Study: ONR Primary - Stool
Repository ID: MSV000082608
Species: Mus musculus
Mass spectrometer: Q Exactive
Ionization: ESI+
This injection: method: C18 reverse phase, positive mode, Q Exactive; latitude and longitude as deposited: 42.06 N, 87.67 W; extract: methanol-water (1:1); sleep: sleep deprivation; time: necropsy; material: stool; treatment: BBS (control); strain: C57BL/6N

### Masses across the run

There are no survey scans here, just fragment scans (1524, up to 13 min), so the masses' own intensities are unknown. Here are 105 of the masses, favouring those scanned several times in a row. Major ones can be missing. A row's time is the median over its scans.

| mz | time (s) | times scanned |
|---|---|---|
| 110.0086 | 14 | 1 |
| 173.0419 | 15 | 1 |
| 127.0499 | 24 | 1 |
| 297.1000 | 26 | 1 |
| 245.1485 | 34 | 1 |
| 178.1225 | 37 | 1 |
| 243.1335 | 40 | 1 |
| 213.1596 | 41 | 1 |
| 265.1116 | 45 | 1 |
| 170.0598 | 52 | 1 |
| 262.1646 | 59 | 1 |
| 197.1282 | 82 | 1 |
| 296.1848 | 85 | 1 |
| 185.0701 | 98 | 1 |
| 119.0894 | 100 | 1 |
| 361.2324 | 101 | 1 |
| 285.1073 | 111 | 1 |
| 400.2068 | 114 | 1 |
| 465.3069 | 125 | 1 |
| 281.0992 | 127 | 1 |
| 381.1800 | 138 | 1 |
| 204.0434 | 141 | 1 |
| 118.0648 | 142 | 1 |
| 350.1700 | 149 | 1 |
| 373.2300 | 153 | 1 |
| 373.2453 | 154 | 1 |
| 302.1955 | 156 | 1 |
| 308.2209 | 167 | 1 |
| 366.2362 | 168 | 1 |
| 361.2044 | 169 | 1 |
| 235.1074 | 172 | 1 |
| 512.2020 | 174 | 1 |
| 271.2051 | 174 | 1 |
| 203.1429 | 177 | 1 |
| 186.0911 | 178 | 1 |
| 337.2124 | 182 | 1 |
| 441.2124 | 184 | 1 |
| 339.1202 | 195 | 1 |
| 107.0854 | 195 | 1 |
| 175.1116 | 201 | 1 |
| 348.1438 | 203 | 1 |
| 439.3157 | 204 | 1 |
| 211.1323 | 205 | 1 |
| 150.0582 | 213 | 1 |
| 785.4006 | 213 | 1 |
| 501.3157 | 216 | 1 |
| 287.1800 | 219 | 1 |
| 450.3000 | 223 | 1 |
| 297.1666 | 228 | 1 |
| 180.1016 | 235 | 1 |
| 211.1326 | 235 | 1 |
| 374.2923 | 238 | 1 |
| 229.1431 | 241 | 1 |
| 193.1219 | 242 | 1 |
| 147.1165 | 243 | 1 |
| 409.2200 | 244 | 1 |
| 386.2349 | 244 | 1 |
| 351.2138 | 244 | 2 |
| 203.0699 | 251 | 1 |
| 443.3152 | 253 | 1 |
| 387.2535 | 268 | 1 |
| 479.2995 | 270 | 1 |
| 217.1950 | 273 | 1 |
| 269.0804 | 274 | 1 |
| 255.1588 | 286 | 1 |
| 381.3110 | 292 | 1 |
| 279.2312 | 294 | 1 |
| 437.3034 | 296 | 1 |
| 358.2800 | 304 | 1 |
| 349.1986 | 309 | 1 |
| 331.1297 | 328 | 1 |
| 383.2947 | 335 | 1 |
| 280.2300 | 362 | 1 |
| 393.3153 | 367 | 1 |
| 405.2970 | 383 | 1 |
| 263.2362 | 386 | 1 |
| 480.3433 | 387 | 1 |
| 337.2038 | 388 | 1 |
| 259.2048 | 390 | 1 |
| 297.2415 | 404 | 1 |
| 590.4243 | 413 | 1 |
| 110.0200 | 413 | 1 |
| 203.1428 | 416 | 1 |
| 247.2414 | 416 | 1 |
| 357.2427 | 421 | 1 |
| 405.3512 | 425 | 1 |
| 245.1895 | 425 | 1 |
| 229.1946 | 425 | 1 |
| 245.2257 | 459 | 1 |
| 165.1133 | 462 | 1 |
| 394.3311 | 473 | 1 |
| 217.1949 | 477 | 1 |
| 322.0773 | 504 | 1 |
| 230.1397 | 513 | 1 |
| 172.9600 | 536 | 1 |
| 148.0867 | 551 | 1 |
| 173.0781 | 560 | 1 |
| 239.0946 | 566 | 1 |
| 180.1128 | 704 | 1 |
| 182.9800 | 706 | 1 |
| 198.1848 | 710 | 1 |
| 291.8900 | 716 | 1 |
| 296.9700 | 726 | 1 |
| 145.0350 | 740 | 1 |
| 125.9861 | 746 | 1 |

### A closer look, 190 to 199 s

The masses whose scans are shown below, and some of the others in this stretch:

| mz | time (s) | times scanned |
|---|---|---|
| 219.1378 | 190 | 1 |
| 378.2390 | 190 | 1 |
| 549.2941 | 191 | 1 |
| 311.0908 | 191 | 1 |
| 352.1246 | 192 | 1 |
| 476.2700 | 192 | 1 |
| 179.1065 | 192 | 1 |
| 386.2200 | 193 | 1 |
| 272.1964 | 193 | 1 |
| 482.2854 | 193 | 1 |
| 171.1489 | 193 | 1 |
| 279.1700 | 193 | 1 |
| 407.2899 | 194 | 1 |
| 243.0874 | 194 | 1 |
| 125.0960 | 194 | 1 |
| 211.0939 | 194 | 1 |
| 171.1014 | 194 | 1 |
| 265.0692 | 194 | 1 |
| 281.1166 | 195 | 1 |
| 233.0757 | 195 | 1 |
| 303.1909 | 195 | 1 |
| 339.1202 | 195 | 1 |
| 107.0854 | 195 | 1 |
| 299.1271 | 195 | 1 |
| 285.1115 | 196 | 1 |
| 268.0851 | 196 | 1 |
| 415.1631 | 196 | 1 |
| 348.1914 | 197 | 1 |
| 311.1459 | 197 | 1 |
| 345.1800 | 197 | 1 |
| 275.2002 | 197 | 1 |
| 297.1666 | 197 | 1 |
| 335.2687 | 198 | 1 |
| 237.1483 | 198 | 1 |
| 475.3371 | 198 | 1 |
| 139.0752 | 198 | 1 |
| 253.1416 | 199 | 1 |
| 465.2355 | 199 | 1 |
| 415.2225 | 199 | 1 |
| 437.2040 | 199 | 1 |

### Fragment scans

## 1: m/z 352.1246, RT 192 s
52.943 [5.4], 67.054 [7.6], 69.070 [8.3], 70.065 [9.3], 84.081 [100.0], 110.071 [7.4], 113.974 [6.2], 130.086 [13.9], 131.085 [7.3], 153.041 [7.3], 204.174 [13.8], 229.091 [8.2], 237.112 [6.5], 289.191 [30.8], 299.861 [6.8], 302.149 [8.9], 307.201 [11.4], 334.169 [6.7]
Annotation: Small ions: 130.086 C6H12NO2+, 84.081 C5H10N+, 70.065 C4H8N+, 69.070 C5H9+, 67.054 C5H7+. Often a marker: 84.081 (lysine or pipecolate immonium); isomers are possible.

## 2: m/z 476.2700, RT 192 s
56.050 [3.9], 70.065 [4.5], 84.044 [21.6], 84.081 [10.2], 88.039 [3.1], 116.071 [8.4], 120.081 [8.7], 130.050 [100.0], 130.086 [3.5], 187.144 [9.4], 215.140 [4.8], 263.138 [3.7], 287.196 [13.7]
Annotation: Small ions: 130.050 C5H8NO3+, 120.081 C8H10N+, 116.071 C5H10NO2+, 84.081 C5H10N+, 84.044 C4H6NO+. Often a marker: 84.044 (glutamate or glutamine fragment); isomers are possible.

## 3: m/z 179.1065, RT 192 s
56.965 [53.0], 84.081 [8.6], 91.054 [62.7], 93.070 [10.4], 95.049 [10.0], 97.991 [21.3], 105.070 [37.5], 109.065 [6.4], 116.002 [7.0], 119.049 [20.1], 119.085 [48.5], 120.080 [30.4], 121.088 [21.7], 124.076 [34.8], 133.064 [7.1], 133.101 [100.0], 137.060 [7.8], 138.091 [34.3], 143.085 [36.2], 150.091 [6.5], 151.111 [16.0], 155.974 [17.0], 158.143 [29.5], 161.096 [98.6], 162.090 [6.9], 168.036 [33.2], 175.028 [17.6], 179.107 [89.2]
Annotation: Formula candidates: C11H15O2+, score 0.83. Assuming C11H15O2+: assigned product ions: 161.096 C11H13O+, 133.101 C10H13+, 119.085 C9H11+, 91.054 C7H7+. Neutral losses: H2O to 161.096, 2 H2O to 143.085, CH2O2 to 133.101, C2H4O2 to 119.085.

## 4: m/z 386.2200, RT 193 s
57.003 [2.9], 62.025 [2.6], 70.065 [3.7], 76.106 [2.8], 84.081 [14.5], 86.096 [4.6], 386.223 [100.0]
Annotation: Small ions: 86.096 C5H12N+, 84.081 C5H10N+, 70.065 C4H8N+. Often a marker: 86.096 (leucine or isoleucine immonium), 84.081 (lysine or pipecolate immonium), 70.065 (proline immonium); isomers are possible.

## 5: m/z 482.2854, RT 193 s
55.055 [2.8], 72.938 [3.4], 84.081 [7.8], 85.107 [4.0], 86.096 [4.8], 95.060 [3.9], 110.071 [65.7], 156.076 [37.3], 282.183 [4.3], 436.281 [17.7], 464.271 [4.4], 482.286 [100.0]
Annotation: Likely formula C24H39N3O7 ([M+H]+, ion C24H40N3O7+).

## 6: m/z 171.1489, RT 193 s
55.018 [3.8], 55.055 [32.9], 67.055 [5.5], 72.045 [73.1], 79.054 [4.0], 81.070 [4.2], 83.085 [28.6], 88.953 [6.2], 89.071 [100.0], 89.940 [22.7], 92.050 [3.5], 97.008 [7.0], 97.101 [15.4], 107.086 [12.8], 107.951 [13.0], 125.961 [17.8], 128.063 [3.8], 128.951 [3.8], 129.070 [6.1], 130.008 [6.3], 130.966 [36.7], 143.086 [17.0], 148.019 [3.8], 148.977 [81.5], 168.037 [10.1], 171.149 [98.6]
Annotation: Fragment formulas: 89.071 C3H9N2O+, 72.045 C3H6NO+, 55.055 C4H7+. [M+H]+ of C9H18N2O; best candidate, uncertain: 3-Cyclohexyl-1,1-dimethylurea, CN(C)C(=O)NC1CCCCC1.
Candidates for C9H18N2O [M+H]+, with the chance of each: 3-Cyclohexyl-1,1-dimethylurea, CN(C)C(=O)NC1CCCCC1, p=58%; not listed, p=42%

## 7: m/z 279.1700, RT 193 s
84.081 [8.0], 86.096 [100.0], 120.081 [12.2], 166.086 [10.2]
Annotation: Likely H-Leu-Phe-OH, CC(C)CC(N)C(=O)NC(Cc1ccccc1)C(=O)O or a close isomer (C15H22N2O3, [M+H]+). Likely class: Carboxylic acids and derivatives.
Candidates for C15H22N2O3 [M+H]+, with the chance of each: H-Leu-Phe-OH, CC(C)CC(N)C(=O)NC(Cc1ccccc1)C(=O)O, p=26%; H-Ile-Phe, CCC(C)C(N)C(=O)NC(Cc1ccccc1)C(=O)O, p=6%; not listed, p=68%

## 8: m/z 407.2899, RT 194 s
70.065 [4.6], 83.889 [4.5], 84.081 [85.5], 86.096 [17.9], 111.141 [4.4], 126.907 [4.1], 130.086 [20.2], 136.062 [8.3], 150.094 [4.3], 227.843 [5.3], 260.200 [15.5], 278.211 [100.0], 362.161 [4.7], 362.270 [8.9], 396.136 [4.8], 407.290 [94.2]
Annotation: Ion formula probably C23H39N2O4+. Another ion of the same compound would help confirm this.

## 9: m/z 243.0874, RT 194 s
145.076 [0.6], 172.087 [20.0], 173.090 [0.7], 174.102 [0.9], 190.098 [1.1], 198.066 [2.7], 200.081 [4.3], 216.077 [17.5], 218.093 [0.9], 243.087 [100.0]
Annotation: C12H10N4O2, seen as [M+H]+. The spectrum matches lumichrome, Cc1cc2nc3[nH]c(=O)[nH]c(=O)c3nc2cc1C (MSI level 2).

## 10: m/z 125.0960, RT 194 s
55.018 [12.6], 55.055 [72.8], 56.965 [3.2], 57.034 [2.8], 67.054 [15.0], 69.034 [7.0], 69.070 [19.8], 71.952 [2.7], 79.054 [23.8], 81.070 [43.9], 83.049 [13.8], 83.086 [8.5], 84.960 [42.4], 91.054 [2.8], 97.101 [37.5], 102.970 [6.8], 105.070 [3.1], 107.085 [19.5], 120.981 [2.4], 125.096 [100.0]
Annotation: Likely formula C8H12O ([M+H]+, ion C8H13O+).

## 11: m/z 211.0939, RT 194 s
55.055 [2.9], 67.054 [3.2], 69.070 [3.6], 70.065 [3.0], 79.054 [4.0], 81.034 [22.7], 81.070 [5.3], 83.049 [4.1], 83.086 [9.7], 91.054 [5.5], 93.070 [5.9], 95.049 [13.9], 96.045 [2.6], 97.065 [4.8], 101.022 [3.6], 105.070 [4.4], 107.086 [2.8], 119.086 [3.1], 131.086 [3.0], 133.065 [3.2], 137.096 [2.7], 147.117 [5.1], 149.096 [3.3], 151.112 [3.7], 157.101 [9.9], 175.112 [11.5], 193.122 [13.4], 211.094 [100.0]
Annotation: Small ions: 97.065 C6H9O+, 83.086 C6H11+, 83.049 C5H7O+, 81.070 C6H9+, 69.070 C5H9+.

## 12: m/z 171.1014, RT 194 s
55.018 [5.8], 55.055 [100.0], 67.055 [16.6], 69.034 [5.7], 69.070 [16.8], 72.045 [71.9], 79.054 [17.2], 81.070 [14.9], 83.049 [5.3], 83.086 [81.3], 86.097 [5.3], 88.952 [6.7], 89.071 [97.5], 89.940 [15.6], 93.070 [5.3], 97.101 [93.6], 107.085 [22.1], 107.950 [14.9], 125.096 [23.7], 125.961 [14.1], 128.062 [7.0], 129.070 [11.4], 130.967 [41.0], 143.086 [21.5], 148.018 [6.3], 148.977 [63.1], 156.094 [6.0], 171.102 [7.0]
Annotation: Ion formula C9H15O3+; adduct and structure open. A better scan would help confirm this.
Candidates, with the chance of each: Azelaic acid, O=C(O)CCCCCCCC(=O)O as [M+H-H2O]+, p=7%; formyl 2-cyclohexylacetate, O=COC(=O)CC1CCCCC1 as [M+H]+, p=3%; 3-Hexenyl pyruvate, CCC=CCCOC(=O)C(C)=O as [M+H]+, p=3%; not listed, p=87%

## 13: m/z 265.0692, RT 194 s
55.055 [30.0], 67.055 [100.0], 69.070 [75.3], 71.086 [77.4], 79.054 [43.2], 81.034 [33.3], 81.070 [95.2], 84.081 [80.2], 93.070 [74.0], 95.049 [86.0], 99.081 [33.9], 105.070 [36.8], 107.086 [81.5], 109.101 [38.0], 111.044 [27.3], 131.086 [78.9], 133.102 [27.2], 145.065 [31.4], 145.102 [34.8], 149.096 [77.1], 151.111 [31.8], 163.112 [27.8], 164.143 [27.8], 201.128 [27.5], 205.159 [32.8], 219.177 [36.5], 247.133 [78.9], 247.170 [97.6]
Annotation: Comes out with scan 9, and together they fit one molecule, C12H10N4O2, as [M+H]+ there and [M+Na]+ here. The ion is then C12H10N4NaO2+.

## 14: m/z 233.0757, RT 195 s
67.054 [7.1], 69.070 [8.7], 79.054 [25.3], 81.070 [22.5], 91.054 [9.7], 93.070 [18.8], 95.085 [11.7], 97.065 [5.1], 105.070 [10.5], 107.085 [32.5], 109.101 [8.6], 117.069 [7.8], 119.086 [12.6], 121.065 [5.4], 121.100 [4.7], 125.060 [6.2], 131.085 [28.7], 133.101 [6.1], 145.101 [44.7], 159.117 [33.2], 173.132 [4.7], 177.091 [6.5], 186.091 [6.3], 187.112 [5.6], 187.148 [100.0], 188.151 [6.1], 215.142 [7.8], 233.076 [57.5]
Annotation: Small ions: 145.101 C11H13+, 131.085 C10H11+, 107.085 C8H11+, 81.070 C6H9+, 79.054 C6H7+.

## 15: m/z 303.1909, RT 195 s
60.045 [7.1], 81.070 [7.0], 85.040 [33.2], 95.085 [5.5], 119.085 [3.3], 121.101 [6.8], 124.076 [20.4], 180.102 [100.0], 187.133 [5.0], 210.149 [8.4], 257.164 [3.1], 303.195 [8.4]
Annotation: Formula candidates: C14H27N2O5+, score 0.10. Small ions: 124.076 C7H10NO+, 121.101 C9H13+, 85.040 C3H5N2O+, 81.070 C6H9+, 60.045 C2H6NO+.

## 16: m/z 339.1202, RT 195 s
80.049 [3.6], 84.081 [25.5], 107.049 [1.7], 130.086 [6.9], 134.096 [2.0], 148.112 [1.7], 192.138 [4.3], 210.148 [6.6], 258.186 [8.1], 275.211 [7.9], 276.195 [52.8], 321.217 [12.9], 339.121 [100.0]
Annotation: Small ions: 130.086 C6H12NO2+, 84.081 C5H10N+, 80.049 C5H6N+. Often a marker: 84.081 (lysine or pipecolate immonium); isomers are possible.

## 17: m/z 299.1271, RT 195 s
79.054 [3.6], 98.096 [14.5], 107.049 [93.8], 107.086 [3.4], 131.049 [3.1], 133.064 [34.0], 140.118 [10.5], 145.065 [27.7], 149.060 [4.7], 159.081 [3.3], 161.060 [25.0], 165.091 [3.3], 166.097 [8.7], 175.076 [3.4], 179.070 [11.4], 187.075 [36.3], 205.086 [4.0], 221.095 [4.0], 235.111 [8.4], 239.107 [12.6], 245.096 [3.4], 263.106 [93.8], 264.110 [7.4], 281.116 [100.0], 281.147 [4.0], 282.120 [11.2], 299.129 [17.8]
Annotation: Peaks explained: 281.116 C18H17O3+, 263.106 C18H15O2+, 187.075 C12H11O2+, 107.049 C7H7O+. Likely Enterolactone, O=C1OCC(Cc2cccc(O)c2)C1Cc1cccc(O)c1 (C18H18O4, [M+H]+).
Candidates for C18H18O4 [M+H]+, with the chance of each: Enterolactone, O=C1OCC(Cc2cccc(O)c2)C1Cc1cccc(O)c1, p=86%; not listed, p=14%

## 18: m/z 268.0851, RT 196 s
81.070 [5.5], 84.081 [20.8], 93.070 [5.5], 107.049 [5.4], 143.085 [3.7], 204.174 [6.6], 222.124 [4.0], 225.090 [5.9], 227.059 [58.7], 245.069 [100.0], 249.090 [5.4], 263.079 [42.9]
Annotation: Small ions: 107.049 C7H7O+, 93.070 C7H9+, 84.081 C5H10N+, 81.070 C6H9+. Often a marker: 84.081 (lysine or pipecolate immonium); isomers are possible.

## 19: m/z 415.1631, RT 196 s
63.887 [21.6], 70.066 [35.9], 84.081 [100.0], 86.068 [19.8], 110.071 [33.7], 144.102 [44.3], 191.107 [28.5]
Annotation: Formula candidates: C20H24ClN6O2+, score 0.08. Small ions: 144.102 C7H14NO2+, 110.071 C5H8N3+, 84.081 C5H10N+, 70.066 C4H8N+. Often a marker: 110.071 (histidine immonium), 84.081 (lysine or pipecolate immonium), 70.066 (proline immonium); isomers are possible.

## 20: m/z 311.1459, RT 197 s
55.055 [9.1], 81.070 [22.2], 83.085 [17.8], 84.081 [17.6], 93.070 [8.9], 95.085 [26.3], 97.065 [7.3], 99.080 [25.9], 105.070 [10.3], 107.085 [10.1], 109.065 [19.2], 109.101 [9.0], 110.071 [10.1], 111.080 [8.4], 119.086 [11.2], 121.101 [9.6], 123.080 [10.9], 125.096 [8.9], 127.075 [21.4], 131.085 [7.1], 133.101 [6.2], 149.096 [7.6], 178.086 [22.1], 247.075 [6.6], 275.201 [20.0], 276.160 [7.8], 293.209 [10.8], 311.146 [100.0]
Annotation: Formula candidates: C12H19N6O4+, score 0.15. Small ions: 127.075 C7H11O2+, 109.065 C7H9O+, 99.080 C6H11O+, 95.085 C7H11+, 81.070 C6H9+.

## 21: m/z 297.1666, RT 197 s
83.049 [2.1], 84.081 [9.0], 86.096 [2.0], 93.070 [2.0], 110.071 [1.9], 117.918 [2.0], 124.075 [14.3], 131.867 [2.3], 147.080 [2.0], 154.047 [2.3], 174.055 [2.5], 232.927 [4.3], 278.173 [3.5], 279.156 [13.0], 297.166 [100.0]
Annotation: Neutral losses: H2O to 279.156. Small ions: 124.075 C7H10NO+, 93.070 C7H9+, 86.096 C5H12N+, 84.081 C5H10N+, 83.049 C5H7O+. Often a marker: 84.081 (lysine or pipecolate immonium); isomers are possible.

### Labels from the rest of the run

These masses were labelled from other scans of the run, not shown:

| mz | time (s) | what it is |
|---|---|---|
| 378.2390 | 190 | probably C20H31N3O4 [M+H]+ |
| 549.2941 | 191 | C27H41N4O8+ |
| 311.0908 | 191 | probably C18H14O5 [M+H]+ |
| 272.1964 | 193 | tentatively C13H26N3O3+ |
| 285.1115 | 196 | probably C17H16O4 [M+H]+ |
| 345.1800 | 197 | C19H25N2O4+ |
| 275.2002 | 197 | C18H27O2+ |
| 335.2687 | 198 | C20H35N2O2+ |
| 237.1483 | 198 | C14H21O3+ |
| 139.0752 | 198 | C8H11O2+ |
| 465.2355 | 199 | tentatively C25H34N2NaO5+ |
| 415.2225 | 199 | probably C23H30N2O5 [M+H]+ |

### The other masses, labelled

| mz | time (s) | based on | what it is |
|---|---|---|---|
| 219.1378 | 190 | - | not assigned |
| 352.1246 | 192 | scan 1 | not assigned |
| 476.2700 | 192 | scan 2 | not assigned |
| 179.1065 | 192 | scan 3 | not assigned |
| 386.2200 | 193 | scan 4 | not assigned |
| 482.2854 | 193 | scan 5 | probably C24H39N3O7 [M+H]+ |
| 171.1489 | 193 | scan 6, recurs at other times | tentatively 3-Cyclohexyl-1,1-dimethylurea, C9H18N2O [M+H]+ (perhaps background, or a peak's tail) |
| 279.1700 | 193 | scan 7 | likely H-Leu-Phe-OH or an isomer, C15H22N2O3 [M+H]+ |
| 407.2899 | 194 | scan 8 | tentatively C23H39N2O4+ |
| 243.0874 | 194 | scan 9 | putatively lumichrome, C12H10N4O2 [M+H]+ |
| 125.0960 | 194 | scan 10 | probably C8H12O [M+H]+ |
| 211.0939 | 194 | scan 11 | not assigned |
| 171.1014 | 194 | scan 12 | probably C9H15O3+ |
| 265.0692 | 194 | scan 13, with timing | probably [M+Na]+ of the molecule that gives 243.0874 (putatively lumichrome) |
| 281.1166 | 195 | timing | probably [M+H-H2O]+ of the molecule that gives 299.1271 (likely Enterolactone) |
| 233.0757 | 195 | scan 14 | not assigned |
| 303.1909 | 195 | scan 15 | not assigned |
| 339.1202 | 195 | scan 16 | not assigned |
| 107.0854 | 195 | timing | probably [M+H-H2O]+ of the molecule that gives 125.0960 (C8H12O) |
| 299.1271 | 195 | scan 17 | likely Enterolactone, C18H18O4 [M+H]+ |
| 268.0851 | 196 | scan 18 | not assigned |
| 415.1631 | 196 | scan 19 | not assigned |
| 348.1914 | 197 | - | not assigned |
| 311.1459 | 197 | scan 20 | not assigned |
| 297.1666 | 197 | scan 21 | not assigned |
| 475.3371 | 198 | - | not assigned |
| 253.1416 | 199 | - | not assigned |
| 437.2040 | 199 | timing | probably [M+Na]+ of the molecule that gives 415.2225 (C23H30N2O5) |

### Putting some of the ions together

- At 194 s, 2 masses probably come from one molecule, putatively lumichrome (C12H10N4O2): 243.0874 [M+H]+ and 265.0692 [M+Na]+.
- At 194 s, 2 masses probably come from one molecule, C8H12O: 125.0960 [M+H]+ and 107.0854 [M+H-H2O]+.
- At 195 s, 2 masses probably come from one molecule, likely Enterolactone (C18H18O4): 299.1271 [M+H]+ and 281.1166 [M+H-H2O]+.
- At 199 s, 2 masses probably come from one molecule, C23H30N2O5: 415.2225 [M+H]+ and 437.2040 [M+Na]+.